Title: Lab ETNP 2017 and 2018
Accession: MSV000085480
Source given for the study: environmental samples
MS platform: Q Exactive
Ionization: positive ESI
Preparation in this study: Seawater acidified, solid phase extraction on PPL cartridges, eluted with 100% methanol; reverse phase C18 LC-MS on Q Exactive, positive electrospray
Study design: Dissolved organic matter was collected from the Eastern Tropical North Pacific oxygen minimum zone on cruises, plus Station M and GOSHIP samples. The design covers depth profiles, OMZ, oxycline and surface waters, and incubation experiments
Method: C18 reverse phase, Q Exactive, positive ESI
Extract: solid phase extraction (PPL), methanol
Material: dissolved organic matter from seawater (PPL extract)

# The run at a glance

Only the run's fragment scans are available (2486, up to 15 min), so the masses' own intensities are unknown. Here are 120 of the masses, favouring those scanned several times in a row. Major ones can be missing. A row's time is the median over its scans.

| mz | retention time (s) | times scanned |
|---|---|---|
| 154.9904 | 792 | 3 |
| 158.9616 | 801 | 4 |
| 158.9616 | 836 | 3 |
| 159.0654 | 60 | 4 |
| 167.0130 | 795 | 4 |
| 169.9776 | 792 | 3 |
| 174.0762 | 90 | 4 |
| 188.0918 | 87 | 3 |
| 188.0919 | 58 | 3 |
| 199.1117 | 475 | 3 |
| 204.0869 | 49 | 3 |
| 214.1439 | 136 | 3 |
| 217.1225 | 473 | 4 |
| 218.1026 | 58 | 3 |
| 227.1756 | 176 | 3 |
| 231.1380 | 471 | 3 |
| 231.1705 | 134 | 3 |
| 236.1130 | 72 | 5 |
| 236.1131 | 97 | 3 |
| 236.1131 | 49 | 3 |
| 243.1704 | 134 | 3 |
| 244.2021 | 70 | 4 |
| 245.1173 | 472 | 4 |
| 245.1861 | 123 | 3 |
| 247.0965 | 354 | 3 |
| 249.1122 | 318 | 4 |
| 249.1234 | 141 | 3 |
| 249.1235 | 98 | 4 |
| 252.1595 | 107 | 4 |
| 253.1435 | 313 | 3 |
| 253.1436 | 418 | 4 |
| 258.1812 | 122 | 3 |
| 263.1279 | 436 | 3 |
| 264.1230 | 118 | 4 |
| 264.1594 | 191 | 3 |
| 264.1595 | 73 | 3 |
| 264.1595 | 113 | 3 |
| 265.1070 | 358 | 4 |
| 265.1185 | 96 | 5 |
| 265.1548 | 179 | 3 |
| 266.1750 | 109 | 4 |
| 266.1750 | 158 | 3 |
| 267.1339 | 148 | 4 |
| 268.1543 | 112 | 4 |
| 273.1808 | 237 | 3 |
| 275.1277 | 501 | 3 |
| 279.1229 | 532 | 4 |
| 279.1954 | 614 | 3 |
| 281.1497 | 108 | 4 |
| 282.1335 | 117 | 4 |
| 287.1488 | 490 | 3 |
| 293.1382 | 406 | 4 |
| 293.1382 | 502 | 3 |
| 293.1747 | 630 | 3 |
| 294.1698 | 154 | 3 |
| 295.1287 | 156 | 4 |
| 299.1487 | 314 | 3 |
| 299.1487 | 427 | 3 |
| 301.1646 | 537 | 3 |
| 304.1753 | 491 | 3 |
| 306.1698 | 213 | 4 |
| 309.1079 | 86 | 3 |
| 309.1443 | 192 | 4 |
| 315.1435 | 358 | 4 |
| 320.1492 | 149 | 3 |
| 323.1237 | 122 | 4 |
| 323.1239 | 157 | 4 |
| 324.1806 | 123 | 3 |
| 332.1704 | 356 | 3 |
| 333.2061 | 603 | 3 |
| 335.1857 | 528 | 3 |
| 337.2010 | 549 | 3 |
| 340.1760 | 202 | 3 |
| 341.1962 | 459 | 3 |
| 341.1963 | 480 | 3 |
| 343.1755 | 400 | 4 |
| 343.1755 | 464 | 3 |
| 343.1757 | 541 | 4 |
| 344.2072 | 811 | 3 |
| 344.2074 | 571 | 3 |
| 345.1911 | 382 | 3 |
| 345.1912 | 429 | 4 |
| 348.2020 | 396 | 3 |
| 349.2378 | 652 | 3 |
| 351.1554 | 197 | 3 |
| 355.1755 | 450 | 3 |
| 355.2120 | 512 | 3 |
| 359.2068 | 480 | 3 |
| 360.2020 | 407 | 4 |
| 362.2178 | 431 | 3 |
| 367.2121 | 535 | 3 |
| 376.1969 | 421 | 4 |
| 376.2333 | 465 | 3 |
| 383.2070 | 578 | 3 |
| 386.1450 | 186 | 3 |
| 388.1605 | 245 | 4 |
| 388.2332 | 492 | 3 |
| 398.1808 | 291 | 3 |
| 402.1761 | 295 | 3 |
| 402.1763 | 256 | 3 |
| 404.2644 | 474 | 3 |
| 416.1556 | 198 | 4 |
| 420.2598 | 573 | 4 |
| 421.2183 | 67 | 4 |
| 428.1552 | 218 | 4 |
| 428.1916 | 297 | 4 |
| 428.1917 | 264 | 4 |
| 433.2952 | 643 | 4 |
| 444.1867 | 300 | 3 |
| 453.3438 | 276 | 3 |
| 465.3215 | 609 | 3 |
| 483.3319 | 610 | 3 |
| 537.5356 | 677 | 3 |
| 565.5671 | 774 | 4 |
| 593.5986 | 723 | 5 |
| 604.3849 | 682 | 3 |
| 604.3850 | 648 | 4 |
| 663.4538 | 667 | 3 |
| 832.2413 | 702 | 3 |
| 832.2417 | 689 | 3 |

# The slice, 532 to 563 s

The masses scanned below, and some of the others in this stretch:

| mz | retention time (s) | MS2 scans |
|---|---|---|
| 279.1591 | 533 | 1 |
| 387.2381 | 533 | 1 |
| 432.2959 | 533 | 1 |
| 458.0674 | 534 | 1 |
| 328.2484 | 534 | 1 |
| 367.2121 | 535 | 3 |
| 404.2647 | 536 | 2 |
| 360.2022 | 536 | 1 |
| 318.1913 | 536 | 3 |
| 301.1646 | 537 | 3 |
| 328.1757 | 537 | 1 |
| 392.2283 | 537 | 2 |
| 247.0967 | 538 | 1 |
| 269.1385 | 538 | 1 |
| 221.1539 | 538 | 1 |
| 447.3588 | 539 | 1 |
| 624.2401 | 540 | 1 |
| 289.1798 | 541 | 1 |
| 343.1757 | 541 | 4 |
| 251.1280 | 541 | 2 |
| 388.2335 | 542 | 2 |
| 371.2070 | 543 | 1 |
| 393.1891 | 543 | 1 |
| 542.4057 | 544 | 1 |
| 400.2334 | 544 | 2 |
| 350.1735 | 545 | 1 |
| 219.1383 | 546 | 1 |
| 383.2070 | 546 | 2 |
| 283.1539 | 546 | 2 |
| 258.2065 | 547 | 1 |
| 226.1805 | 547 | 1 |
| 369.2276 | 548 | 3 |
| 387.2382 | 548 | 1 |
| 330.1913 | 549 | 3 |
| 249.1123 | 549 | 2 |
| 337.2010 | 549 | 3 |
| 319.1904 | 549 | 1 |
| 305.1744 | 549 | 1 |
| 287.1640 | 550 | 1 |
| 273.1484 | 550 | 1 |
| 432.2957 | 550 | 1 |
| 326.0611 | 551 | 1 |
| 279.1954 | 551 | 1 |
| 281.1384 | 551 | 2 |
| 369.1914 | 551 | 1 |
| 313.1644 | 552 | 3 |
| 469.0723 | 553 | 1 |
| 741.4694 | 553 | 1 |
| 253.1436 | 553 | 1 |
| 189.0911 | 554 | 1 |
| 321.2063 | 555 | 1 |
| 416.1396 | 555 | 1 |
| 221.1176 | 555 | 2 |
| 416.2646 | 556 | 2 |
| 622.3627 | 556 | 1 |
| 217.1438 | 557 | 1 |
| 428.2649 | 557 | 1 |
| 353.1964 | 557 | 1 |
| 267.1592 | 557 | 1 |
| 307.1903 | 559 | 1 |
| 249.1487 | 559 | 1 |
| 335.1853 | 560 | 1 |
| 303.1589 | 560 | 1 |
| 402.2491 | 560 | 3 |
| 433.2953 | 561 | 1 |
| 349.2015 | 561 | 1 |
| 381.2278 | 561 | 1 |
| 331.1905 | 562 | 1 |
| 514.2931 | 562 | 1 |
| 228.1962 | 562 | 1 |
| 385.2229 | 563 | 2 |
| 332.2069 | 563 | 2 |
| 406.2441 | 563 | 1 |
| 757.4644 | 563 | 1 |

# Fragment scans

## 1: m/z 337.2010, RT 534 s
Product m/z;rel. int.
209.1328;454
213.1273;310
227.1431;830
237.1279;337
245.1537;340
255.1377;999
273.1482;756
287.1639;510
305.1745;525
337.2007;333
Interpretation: The ion is C19H29O5+.
Fragment ions:
m/z 209.1328 C16H17+
m/z 227.1431 C16H19O+
m/z 237.1279 C17H17O+
m/z 245.1537 C16H21O2+ (loss of C3H8O3)
m/z 255.1377 C17H19O2+
m/z 273.1482 C17H21O3+
m/z 287.1639 C18H23O3+
m/z 305.1745 C18H25O4+ (loss of CH4O)
m/z 337.2007 C19H29O5+ precursor

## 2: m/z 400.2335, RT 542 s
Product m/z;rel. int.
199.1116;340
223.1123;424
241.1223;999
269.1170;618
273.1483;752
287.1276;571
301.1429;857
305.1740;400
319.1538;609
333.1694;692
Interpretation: Likely formula C20H30O7 ([M+NH4]+, ion C20H34NO7+).
Fragment ions:
m/z 199.1116 C14H15O+
m/z 269.1170 C17H17O3+
m/z 273.1483 C17H21O3+
m/z 287.1276 C17H19O4+
m/z 301.1429 C18H21O4+
m/z 305.1740 C18H25O4+
m/z 319.1538 C18H23O5+
m/z 333.1694 C19H25O5+

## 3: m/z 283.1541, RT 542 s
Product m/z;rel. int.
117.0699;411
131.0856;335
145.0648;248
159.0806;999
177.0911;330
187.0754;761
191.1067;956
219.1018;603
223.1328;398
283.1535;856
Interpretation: The ion is C15H23O5+.
Fragment ions:
m/z 117.0699 C9H9+ (loss of C6H14O5)
m/z 131.0856 C10H11+ (loss of C5H12O5)
m/z 145.0648 C10H9O+
m/z 177.0911 C11H13O2+ (loss of C4H10O3)
m/z 187.0754 C12H11O2+
m/z 191.1067 C12H15O2+ (loss of C3H8O3)
m/z 219.1018 C13H15O3+
m/z 223.1328 C13H19O3+ (loss of C2H4O2)
m/z 283.1535 C15H23O5+ precursor

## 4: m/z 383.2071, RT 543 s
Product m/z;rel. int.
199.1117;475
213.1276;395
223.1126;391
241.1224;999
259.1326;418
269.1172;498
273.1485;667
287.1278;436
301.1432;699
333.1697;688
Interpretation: Elutes with scan 2, and the two masses fit one molecule, C20H30O7, as [M+NH4]+ there and [M+H]+ here. The ion is then C20H31O7+.
Fragment ions:
m/z 199.1117 C14H15O+
m/z 269.1172 C17H17O3+
m/z 273.1485 C17H21O3+
m/z 287.1278 C17H19O4+
m/z 301.1432 C18H21O4+
m/z 333.1697 C19H25O5+

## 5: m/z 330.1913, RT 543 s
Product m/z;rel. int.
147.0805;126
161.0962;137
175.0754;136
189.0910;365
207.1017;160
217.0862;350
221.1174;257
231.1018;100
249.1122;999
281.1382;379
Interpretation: Likely formula C16H24O6 ([M+NH4]+, ion C16H28NO6+).
Fragment ions:
m/z 147.0805 C10H11O+
m/z 161.0962 C11H13O+
m/z 175.0754 C11H11O2+
m/z 217.0862 C13H13O3+
m/z 221.1174 C13H17O3+
m/z 231.1018 C14H15O3+
m/z 249.1122 C14H17O4+
m/z 281.1382 C15H21O5+

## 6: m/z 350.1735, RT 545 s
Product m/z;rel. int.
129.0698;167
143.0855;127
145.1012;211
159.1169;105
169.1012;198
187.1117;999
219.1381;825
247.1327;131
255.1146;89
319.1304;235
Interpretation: Losses from the precursor: CH5N to 319.1304. By mass alone: 169.1012 C13H13+, 159.1169 C12H15+, 143.0855 C11H11+, 129.0698 C10H9+. No formula scored well. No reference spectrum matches.

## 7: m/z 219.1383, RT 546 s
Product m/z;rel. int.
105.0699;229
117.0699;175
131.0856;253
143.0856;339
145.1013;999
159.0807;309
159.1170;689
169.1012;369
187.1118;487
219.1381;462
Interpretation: The ion is C14H19O2+.
Fragment ions:
m/z 105.0699 C8H9+ (loss of C6H10O2)
m/z 117.0699 C9H9+ (loss of C5H10O2)
m/z 131.0856 C10H11+ (loss of C4H8O2)
m/z 143.0856 C11H11+ (loss of C3H8O2)
m/z 159.0807 C11H11O+ (loss of C3H8O)
m/z 159.1170 C12H15+ (loss of C2H4O2)
m/z 169.1012 C13H13+
m/z 187.1118 C13H15O+ (loss of CH4O)
m/z 219.1381 C14H19O2+ precursor

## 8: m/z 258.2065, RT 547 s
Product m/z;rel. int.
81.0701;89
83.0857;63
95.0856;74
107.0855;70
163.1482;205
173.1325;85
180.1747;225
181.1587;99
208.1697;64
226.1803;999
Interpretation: The ion is C14H28NO3+. Class: Fatty Acyls.
Fragment ions:
m/z 81.0701 C6H9+ (loss of C8H19NO3)
m/z 83.0857 C6H11+ (loss of C8H17NO3)
m/z 95.0856 C7H11+ (loss of C7H17NO3)
m/z 107.0855 C8H11+
m/z 163.1482 C12H19+
m/z 173.1325 C13H17+
m/z 180.1747 C12H22N+ (loss of C2H6O3)
m/z 181.1587 C12H21O+ (loss of C2H7NO2)
m/z 208.1697 C13H22NO+
m/z 226.1803 C13H24NO2+ (loss of CH4O)

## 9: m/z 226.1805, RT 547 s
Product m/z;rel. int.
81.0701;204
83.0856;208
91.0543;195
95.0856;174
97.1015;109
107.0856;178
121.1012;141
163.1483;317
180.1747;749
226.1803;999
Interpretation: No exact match. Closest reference: Brassylic acid, O=C(O)CCCCCCCCCCCC(=O)O ([M+H-H2O]+ 227.1642), shifted by -0.9840 (+HN -O). That gives C13H24NO2+. The link is tentative.
Fragment ions:
m/z 81.0701 C6H9+ (loss of C7H15NO2)
m/z 83.0856 C6H11+ (loss of C7H13NO2)
m/z 91.0543 C7H7+
m/z 95.0856 C7H11+ (loss of C6H13NO2)
m/z 97.1015 C7H13+ (loss of C6H11NO2)
m/z 107.0856 C8H11+ (loss of C5H13NO2)
m/z 121.1012 C9H13+ (loss of C4H11NO2)
m/z 163.1483 C12H19+ (loss of CH5NO2)
m/z 180.1747 C12H22N+ (loss of CH2O2)
m/z 226.1803 C13H24NO2+ precursor

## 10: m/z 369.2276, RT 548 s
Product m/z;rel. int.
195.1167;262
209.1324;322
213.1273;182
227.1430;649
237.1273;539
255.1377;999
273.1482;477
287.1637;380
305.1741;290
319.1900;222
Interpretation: Likely formula C20H32O6 ([M+H]+, ion C20H33O6+).
Fragment ions:
m/z 195.1167 C15H15+
m/z 237.1273 C17H17O+
m/z 255.1377 C17H19O2+
m/z 273.1482 C17H21O3+
m/z 287.1637 C18H23O3+
m/z 305.1741 C18H25O4+
m/z 319.1900 C19H27O4+

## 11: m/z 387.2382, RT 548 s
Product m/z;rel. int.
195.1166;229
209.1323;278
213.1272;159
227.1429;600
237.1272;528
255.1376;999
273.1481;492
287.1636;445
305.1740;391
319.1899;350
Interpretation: Likely calcium adduct ion: CaC15H38N3O4Na+.

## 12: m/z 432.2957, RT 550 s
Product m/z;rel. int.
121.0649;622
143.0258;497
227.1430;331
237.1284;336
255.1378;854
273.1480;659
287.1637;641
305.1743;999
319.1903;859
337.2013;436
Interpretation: By mass alone: 121.0649 C8H9O+. No formula scored well. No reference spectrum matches.

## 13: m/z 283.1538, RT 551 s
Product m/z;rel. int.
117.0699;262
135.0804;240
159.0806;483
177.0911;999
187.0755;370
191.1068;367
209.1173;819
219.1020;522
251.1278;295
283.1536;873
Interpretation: The ion is C15H23O5+.
Fragment ions:
m/z 117.0699 C9H9+ (loss of C6H14O5)
m/z 135.0804 C9H11O+ (loss of C6H12O4)
m/z 177.0911 C11H13O2+ (loss of C4H10O3)
m/z 187.0755 C12H11O2+
m/z 191.1068 C12H15O2+ (loss of C3H8O3)
m/z 209.1173 C12H17O3+ (loss of C3H6O2)
m/z 219.1020 C13H15O3+
m/z 251.1278 C14H19O4+ (loss of CH4O)
m/z 283.1536 C15H23O5+ precursor

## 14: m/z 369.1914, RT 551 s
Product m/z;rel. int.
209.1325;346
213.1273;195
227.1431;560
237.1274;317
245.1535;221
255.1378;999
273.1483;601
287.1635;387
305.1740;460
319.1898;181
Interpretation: Likely formula C19H28O7 ([M+H]+, ion C19H29O7+).
Fragment ions:
m/z 209.1325 C16H17+
m/z 227.1431 C16H19O+
m/z 237.1274 C17H17O+
m/z 245.1535 C16H21O2+ (loss of C3H8O5)
m/z 255.1378 C17H19O2+
m/z 273.1483 C17H21O3+
m/z 287.1635 C18H23O3+
m/z 305.1740 C18H25O4+ (loss of CH2O2 + H2O)

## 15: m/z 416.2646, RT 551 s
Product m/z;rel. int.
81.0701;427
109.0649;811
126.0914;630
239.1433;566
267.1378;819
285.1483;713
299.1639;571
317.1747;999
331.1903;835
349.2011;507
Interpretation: The ion is C21H38NO7+.
Fragment ions:
m/z 81.0701 C6H9+
m/z 109.0649 C7H9O+
m/z 285.1483 C18H21O3+
m/z 299.1639 C19H23O3+
m/z 317.1747 C19H25O4+
m/z 331.1903 C20H27O4+
m/z 349.2011 C20H29O5+

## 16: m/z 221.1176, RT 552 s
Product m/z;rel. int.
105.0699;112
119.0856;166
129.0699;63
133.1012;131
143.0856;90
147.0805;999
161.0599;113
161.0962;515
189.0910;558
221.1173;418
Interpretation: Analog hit: Methyl jasmonate | CCC=CCC1C(=O)CCC1CC(=O)OC | [M+H-H2O]+ | delta +13.9793 | +O -H2. Ion formula C13H17O3+. Likely change: CH2 oxidized to a carbonyl. The formula is firmer than the structure.
Fragment ions:
m/z 105.0699 C8H9+ (loss of C5H8O3)
m/z 119.0856 C9H11+ (loss of C4H6O3)
m/z 129.0699 C10H9+ (loss of C3H8O3)
m/z 133.1012 C10H13+ (loss of C3H4O3)
m/z 147.0805 C10H11O+ (loss of C3H6O2)
m/z 161.0962 C11H13O+ (loss of C2H4O2)
m/z 189.0910 C12H13O2+ (loss of CH4O)
m/z 221.1173 C13H17O3+ precursor

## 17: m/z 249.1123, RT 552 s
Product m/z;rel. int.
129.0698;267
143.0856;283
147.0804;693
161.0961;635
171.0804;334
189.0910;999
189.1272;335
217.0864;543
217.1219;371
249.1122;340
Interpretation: The ion is C14H17O4+.
Fragment ions:
m/z 129.0698 C10H9+ (loss of C4H8O4)
m/z 143.0856 C11H11+ (loss of C3H6O4)
m/z 147.0804 C10H11O+ (loss of C4H6O3)
m/z 161.0961 C11H13O+ (loss of C3H4O3)
m/z 171.0804 C12H11O+ (loss of C2H6O3)
m/z 189.0910 C12H13O2+ (loss of C2H4O2)
m/z 217.0864 C13H13O3+ (loss of CH4O)
m/z 249.1122 C14H17O4+ precursor

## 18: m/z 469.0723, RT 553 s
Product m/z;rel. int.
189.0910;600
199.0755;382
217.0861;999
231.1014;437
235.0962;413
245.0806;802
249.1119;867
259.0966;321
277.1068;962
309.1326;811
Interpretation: Ion formula probably C21H22ClO8S+.
Fragment ions:
m/z 189.0910 C12H13O2+
m/z 199.0755 C13H11O2+
m/z 217.0861 C13H13O3+
m/z 231.1014 C14H15O3+
m/z 235.0962 C13H15O4+
m/z 245.0806 C14H13O4+
m/z 249.1119 C14H17O4+
m/z 259.0966 C15H15O4+
m/z 277.1068 C15H17O5+ (loss of C6H5ClO3S)

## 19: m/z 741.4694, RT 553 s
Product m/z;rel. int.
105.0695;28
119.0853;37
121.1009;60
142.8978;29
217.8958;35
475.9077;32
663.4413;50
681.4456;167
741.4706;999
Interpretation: By mass alone: 121.1009 C9H13+, 119.0853 C9H11+, 105.0695 C8H9+. No formula scored well. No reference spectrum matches.

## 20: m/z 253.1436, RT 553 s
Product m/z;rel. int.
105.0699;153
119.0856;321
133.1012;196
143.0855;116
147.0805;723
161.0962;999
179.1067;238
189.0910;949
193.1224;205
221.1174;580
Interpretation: The ion is C14H21O4+.
Fragment ions:
m/z 105.0699 C8H9+ (loss of C6H12O4)
m/z 119.0856 C9H11+ (loss of C5H10O4)
m/z 133.1012 C10H13+ (loss of C4H8O4)
m/z 143.0855 C11H11+
m/z 147.0805 C10H11O+ (loss of C4H10O3)
m/z 161.0962 C11H13O+ (loss of C3H8O3)
m/z 179.1067 C11H15O2+ (loss of C3H6O2)
m/z 189.0910 C12H13O2+
m/z 193.1224 C12H17O2+ (loss of C2H4O2)
m/z 221.1174 C13H17O3+ (loss of CH4O)

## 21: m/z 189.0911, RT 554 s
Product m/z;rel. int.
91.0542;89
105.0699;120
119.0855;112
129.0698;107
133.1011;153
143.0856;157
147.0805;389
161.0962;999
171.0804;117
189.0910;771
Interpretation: The ion is C12H13O2+.
Fragment ions:
m/z 91.0542 C7H7+ (loss of C5H6O2)
m/z 105.0699 C8H9+ (loss of C4H4O2)
m/z 119.0855 C9H11+ (loss of C3H2O2)
m/z 129.0698 C10H9+ (loss of C2H4O2)
m/z 133.1011 C10H13+ (loss of C2O2)
m/z 143.0856 C11H11+ (loss of CH2O2)
m/z 147.0805 C10H11O+ (loss of C2H2O)
m/z 161.0962 C11H13O+ (loss of CO)
m/z 171.0804 C12H11O+ (loss of H2O)
m/z 189.0910 C12H13O2+ precursor

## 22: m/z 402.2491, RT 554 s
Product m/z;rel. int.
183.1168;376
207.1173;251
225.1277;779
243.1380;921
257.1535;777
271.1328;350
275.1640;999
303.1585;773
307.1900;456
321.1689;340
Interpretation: Likely formula C20H32O7 ([M+NH4]+, ion C20H36NO7+).
Fragment ions:
m/z 183.1168 C14H15+
m/z 207.1173 C16H15+
m/z 257.1535 C17H21O2+
m/z 271.1328 C17H19O3+
m/z 275.1640 C17H23O3+
m/z 303.1585 C18H23O4+
m/z 307.1900 C18H27O4+
m/z 321.1689 C18H25O5+

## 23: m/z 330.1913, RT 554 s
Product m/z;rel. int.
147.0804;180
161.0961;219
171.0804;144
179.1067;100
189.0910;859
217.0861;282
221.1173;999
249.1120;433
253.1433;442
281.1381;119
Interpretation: Likely formula C16H24O6 ([M+NH4]+, ion C16H28NO6+).
Fragment ions:
m/z 147.0804 C10H11O+
m/z 161.0961 C11H13O+
m/z 171.0804 C12H11O+
m/z 179.1067 C11H15O2+ (loss of C5H13NO4)
m/z 217.0861 C13H13O3+
m/z 221.1173 C13H17O3+
m/z 249.1120 C14H17O4+
m/z 253.1433 C14H21O4+ (loss of C2H7NO2)
m/z 281.1381 C15H21O5+

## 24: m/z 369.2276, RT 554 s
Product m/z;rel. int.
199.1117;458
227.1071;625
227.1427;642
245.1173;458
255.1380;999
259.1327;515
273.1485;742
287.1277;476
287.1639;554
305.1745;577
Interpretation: Likely formula C20H32O6 ([M+H]+, ion C20H33O6+).
Fragment ions:
m/z 199.1117 C14H15O+
m/z 255.1380 C17H19O2+
m/z 273.1485 C17H21O3+
m/z 287.1639 C18H23O3+
m/z 305.1745 C18H25O4+

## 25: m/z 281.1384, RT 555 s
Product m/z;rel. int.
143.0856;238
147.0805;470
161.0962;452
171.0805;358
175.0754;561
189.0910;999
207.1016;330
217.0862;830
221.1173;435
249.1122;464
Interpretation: The ion is C15H21O5+.
Fragment ions:
m/z 143.0856 C11H11+ (loss of C4H10O5)
m/z 147.0805 C10H11O+ (loss of C5H10O4)
m/z 161.0962 C11H13O+ (loss of C4H8O4)
m/z 171.0805 C12H11O+
m/z 175.0754 C11H11O2+ (loss of C4H10O3)
m/z 189.0910 C12H13O2+ (loss of C3H8O3)
m/z 207.1016 C12H15O3+ (loss of C3H6O2)
m/z 217.0862 C13H13O3+
m/z 221.1173 C13H17O3+ (loss of C2H4O2)
m/z 249.1122 C14H17O4+ (loss of CH4O)

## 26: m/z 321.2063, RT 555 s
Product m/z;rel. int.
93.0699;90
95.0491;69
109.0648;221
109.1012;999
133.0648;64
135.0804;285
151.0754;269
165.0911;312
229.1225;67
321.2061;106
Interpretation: Likely formula C19H28O4 ([M+H]+, ion C19H29O4+).
Fragment ions:
m/z 93.0699 C7H9+
m/z 95.0491 C6H7O+
m/z 109.0648 C7H9O+
m/z 109.1012 C8H13+
m/z 133.0648 C9H9O+ (loss of C10H20O3)
m/z 135.0804 C9H11O+ (loss of C10H18O3)
m/z 151.0754 C9H11O2+ (loss of C10H18O2)
m/z 165.0911 C10H13O2+ (loss of C9H16O2)
m/z 321.2061 C19H29O4+ precursor

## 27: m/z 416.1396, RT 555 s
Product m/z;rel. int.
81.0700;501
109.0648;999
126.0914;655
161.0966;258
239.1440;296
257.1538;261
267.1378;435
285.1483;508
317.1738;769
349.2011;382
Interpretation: By mass alone: 126.0914 C7H12NO+, 109.0648 C7H9O+, 81.0700 C6H9+. No formula scored well. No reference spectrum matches.

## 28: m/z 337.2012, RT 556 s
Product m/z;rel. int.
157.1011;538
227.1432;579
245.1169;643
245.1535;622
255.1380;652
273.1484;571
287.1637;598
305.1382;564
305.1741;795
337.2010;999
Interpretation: The ion is C19H29O5+.
Fragment ions:
m/z 157.1011 C12H13+ (loss of C7H16O5)
m/z 227.1432 C16H19O+
m/z 245.1535 C16H21O2+ (loss of C3H8O3)
m/z 255.1380 C17H19O2+
m/z 273.1484 C17H21O3+
m/z 287.1637 C18H23O3+
m/z 305.1741 C18H25O4+ (loss of CH4O)
m/z 337.2010 C19H29O5+ precursor

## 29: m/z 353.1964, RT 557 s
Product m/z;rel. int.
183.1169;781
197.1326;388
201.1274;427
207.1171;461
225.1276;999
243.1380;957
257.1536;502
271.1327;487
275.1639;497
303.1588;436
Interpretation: The ion is C19H29O6+.
Fragment ions:
m/z 183.1169 C14H15+
m/z 201.1274 C14H17O+ (loss of C5H12O5)
m/z 207.1171 C16H15+
m/z 225.1276 C16H17O+
m/z 243.1380 C16H19O2+
m/z 257.1536 C17H21O2+
m/z 271.1327 C17H19O3+
m/z 275.1639 C17H23O3+ (loss of C2H6O3)
m/z 303.1588 C18H23O4+

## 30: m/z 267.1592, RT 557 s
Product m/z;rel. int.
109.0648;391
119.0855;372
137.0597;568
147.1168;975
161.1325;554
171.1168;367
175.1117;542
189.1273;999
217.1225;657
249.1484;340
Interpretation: The ion is C15H23O4+.
Fragment ions:
m/z 109.0648 C7H9O+ (loss of C8H14O3)
m/z 119.0855 C9H11+ (loss of C6H12O4)
m/z 137.0597 C8H9O2+ (loss of C7H14O2)
m/z 147.1168 C11H15+ (loss of C4H8O4)
m/z 161.1325 C12H17+ (loss of C3H6O4)
m/z 171.1168 C13H15+
m/z 175.1117 C12H15O+ (loss of C3H8O3)
m/z 189.1273 C13H17O+ (loss of C2H6O3)
m/z 217.1225 C14H17O2+
m/z 249.1484 C15H21O3+ (loss of H2O)

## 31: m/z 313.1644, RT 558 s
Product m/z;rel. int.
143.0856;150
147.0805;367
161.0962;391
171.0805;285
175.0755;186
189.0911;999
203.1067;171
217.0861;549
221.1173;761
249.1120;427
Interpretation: Likely formula C16H24O6 ([M+H]+, ion C16H25O6+).
Fragment ions:
m/z 143.0856 C11H11+
m/z 147.0805 C10H11O+ (loss of C6H14O5)
m/z 161.0962 C11H13O+ (loss of C5H12O5)
m/z 171.0805 C12H11O+
m/z 203.1067 C13H15O2+
m/z 217.0861 C13H13O3+
m/z 221.1173 C13H17O3+ (loss of C3H8O3)
m/z 249.1120 C14H17O4+

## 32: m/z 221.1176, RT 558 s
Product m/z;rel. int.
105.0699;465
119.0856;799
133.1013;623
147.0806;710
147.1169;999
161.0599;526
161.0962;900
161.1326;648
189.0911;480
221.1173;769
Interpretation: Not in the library, but it fragments like Methyl jasmonate (CCC=CCC1C(=O)CCC1CC(=O)OC) offset by -4.0313 = -H4. Formula C13H16O3, [M+H]+. The link is tentative.
Fragment ions:
m/z 105.0699 C8H9+ (loss of C5H8O3)
m/z 119.0856 C9H11+ (loss of C4H6O3)
m/z 133.1013 C10H13+ (loss of C3H4O3)
m/z 147.0806 C10H11O+ (loss of C3H6O2)
m/z 147.1169 C11H15+ (loss of C2H2O3)
m/z 161.0599 C10H9O2+ (loss of C3H8O)
m/z 161.0962 C11H13O+ (loss of C2H4O2)
m/z 189.0911 C12H13O2+ (loss of CH4O)
m/z 221.1173 C13H17O3+ precursor

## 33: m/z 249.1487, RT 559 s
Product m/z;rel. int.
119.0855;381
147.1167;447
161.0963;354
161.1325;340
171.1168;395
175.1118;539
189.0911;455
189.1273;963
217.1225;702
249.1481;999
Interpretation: The ion is C15H21O3+.
Fragment ions:
m/z 119.0855 C9H11+ (loss of C6H10O3)
m/z 147.1167 C11H15+ (loss of C4H6O3)
m/z 161.0963 C11H13O+ (loss of C4H8O2)
m/z 161.1325 C12H17+ (loss of C3H4O3)
m/z 171.1168 C13H15+ (loss of C2H6O3)
m/z 175.1118 C12H15O+ (loss of C3H6O2)
m/z 189.0911 C12H13O2+ (loss of C3H8O)
m/z 189.1273 C13H17O+ (loss of C2H4O2)
m/z 217.1225 C14H17O2+ (loss of CH4O)
m/z 249.1481 C15H21O3+ precursor

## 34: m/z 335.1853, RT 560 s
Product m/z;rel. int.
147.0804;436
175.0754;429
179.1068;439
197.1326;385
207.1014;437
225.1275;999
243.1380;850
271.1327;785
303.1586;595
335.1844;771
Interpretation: The ion is C19H27O5+.
Fragment ions:
m/z 147.0804 C10H11O+ (loss of C9H16O4)
m/z 175.0754 C11H11O2+ (loss of C8H16O3)
m/z 179.1068 C11H15O2+ (loss of C8H12O3)
m/z 197.1326 C15H17+ (loss of C4H10O5)
m/z 207.1014 C12H15O3+ (loss of C7H12O2)
m/z 225.1275 C16H17O+
m/z 243.1380 C16H19O2+ (loss of C3H8O3)
m/z 271.1327 C17H19O3+
m/z 303.1586 C18H23O4+ (loss of CH4O)
m/z 335.1844 C19H27O5+ precursor

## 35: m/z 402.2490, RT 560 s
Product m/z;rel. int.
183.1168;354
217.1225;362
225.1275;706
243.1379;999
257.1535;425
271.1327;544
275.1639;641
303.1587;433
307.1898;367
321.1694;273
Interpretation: Likely formula C20H32O7 ([M+NH4]+, ion C20H36NO7+).
Fragment ions:
m/z 183.1168 C14H15+
m/z 217.1225 C14H17O2+
m/z 257.1535 C17H21O2+
m/z 271.1327 C17H19O3+
m/z 275.1639 C17H23O3+
m/z 303.1587 C18H23O4+
m/z 307.1898 C18H27O4+
m/z 321.1694 C18H25O5+

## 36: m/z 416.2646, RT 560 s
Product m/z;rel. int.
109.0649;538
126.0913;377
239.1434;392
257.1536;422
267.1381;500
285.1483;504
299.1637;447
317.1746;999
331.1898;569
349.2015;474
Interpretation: The ion is C21H38NO7+.
Fragment ions:
m/z 109.0649 C7H9O+
m/z 285.1483 C18H21O3+
m/z 299.1637 C19H23O3+
m/z 317.1746 C19H25O4+
m/z 331.1898 C20H27O4+
m/z 349.2015 C20H29O5+

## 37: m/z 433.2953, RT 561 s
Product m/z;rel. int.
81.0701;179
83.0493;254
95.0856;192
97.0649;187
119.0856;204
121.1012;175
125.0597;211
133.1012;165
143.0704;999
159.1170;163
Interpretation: The ion is C26H41O5+.
Fragment ions:
m/z 81.0701 C6H9+
m/z 83.0493 C5H7O+
m/z 95.0856 C7H11+
m/z 97.0649 C6H9O+
m/z 119.0856 C9H11+
m/z 121.1012 C9H13+
m/z 125.0597 C7H9O2+
m/z 133.1012 C10H13+
m/z 143.0704 C7H11O3+
m/z 159.1170 C12H15+

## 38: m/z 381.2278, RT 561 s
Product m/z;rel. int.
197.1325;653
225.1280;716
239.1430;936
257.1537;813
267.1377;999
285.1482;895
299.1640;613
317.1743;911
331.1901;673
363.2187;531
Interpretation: Likely formula C21H32O6 ([M+H]+, ion C21H33O6+).
Fragment ions:
m/z 197.1325 C15H17+
m/z 267.1377 C18H19O2+
m/z 285.1482 C18H21O3+
m/z 299.1640 C19H23O3+
m/z 317.1743 C19H25O4+
m/z 331.1901 C20H27O4+

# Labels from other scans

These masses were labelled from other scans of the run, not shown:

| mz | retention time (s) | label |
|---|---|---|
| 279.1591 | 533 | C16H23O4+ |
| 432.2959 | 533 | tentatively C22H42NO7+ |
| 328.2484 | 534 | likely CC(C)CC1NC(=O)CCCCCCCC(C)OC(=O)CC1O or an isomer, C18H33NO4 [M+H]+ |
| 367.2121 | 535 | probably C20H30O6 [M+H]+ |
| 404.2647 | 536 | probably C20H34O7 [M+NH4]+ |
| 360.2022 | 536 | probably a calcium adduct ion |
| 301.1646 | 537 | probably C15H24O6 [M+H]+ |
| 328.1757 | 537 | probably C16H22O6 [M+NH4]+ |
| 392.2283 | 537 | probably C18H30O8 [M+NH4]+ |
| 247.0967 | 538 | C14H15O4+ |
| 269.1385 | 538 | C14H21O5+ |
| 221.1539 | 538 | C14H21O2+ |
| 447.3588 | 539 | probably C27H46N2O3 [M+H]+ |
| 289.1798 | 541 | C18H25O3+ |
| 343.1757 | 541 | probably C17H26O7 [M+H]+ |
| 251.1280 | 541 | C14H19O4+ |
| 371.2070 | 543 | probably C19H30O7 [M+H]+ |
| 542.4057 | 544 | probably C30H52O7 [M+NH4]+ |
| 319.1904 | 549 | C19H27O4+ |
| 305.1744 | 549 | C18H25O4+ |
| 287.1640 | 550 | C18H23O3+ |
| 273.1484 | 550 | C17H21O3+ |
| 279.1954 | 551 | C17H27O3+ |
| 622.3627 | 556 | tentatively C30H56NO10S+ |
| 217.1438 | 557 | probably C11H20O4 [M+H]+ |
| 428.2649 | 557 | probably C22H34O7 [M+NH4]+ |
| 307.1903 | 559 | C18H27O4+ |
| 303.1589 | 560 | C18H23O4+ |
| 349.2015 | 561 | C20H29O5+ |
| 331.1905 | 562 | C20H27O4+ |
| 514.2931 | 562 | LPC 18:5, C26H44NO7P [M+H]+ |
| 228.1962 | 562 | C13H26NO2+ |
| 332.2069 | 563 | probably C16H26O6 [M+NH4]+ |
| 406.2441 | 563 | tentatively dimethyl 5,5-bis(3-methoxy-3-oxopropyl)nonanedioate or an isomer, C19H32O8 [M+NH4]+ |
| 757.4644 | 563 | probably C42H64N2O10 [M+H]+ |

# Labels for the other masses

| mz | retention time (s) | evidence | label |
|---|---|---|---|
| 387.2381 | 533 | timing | probably [M+H]+ of the molecule that gives 404.2647 (C20H34O7) |
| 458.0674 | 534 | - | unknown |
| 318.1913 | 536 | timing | probably [M+NH4]+ of the molecule that gives 301.1646 (C15H24O6) |
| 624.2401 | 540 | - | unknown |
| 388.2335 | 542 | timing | probably [M+NH4]+ of the molecule that gives 371.2070 (C19H30O7) |
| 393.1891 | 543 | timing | probably [M+Na]+ of the molecule that gives 371.2070 (C19H30O7) |
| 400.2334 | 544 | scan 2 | probably C20H30O7 [M+NH4]+ |
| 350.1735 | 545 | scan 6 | unknown |
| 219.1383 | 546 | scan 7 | C14H19O2+ |
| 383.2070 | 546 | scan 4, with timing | probably [M+H]+ of the molecule that gives 400.2334 (C20H30O7) |
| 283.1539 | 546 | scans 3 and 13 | C15H23O5+ |
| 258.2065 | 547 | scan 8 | C14H28NO3+ |
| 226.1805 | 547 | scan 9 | C13H24NO2+ |
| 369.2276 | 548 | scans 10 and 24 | probably C20H32O6 [M+H]+ |
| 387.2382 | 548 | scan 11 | probably a calcium adduct ion |
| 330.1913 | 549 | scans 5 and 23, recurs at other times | probably C16H24O6 [M+NH4]+ (perhaps background, or a peak's tail) |
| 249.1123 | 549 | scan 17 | C14H17O4+ |
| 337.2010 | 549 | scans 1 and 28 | C19H29O5+ |
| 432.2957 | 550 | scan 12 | unknown |
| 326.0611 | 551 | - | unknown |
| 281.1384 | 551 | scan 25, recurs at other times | C15H21O5+ (perhaps background, or a peak's tail) |
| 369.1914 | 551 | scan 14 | probably C19H28O7 [M+H]+ |
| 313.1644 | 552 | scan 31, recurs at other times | probably C16H24O6 [M+H]+ (perhaps background, or a peak's tail) |
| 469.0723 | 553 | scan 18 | tentatively C21H22ClO8S+ |
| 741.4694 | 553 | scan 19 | unknown |
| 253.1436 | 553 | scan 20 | C14H21O4+ |
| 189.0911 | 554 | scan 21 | C12H13O2+ |
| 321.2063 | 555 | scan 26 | probably C19H28O4 [M+H]+ |
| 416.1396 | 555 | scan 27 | unknown |
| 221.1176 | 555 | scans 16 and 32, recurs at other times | probably C13H16O3 [M+H]+ (perhaps background, or a peak's tail) |
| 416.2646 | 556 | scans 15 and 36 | C21H38NO7+ |
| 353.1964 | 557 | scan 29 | C19H29O6+ |
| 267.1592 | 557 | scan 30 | C15H23O4+ |
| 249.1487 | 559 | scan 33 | C15H21O3+ |
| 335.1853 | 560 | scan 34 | C19H27O5+ |
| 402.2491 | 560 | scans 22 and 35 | probably C20H32O7 [M+NH4]+ |
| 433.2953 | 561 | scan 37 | C26H41O5+ |
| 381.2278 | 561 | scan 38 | probably C21H32O6 [M+H]+ |
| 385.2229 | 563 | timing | probably [M+H]+ of the molecule that gives 402.2491 (C20H32O7) |

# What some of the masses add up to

- At 536 s, 2 masses probably come from one molecule, C20H34O7: 404.2647 [M+NH4]+ and 387.2381 [M+H]+.
- At 537 s, 2 masses probably come from one molecule, C15H24O6: 301.1646 [M+H]+ and 318.1913 [M+NH4]+.
- At 543 s, 3 masses probably come from one molecule, C19H30O7: 371.2070 [M+H]+, 393.1891 [M+Na]+ and 388.2335 [M+NH4]+.
- At 544 s, 2 masses probably come from one molecule, C20H30O7: 400.2334 [M+NH4]+ and 383.2070 [M+H]+.
- At 560 s, 2 masses probably come from one molecule, C20H32O7: 402.2491 [M+NH4]+ and 385.2229 [M+H]+.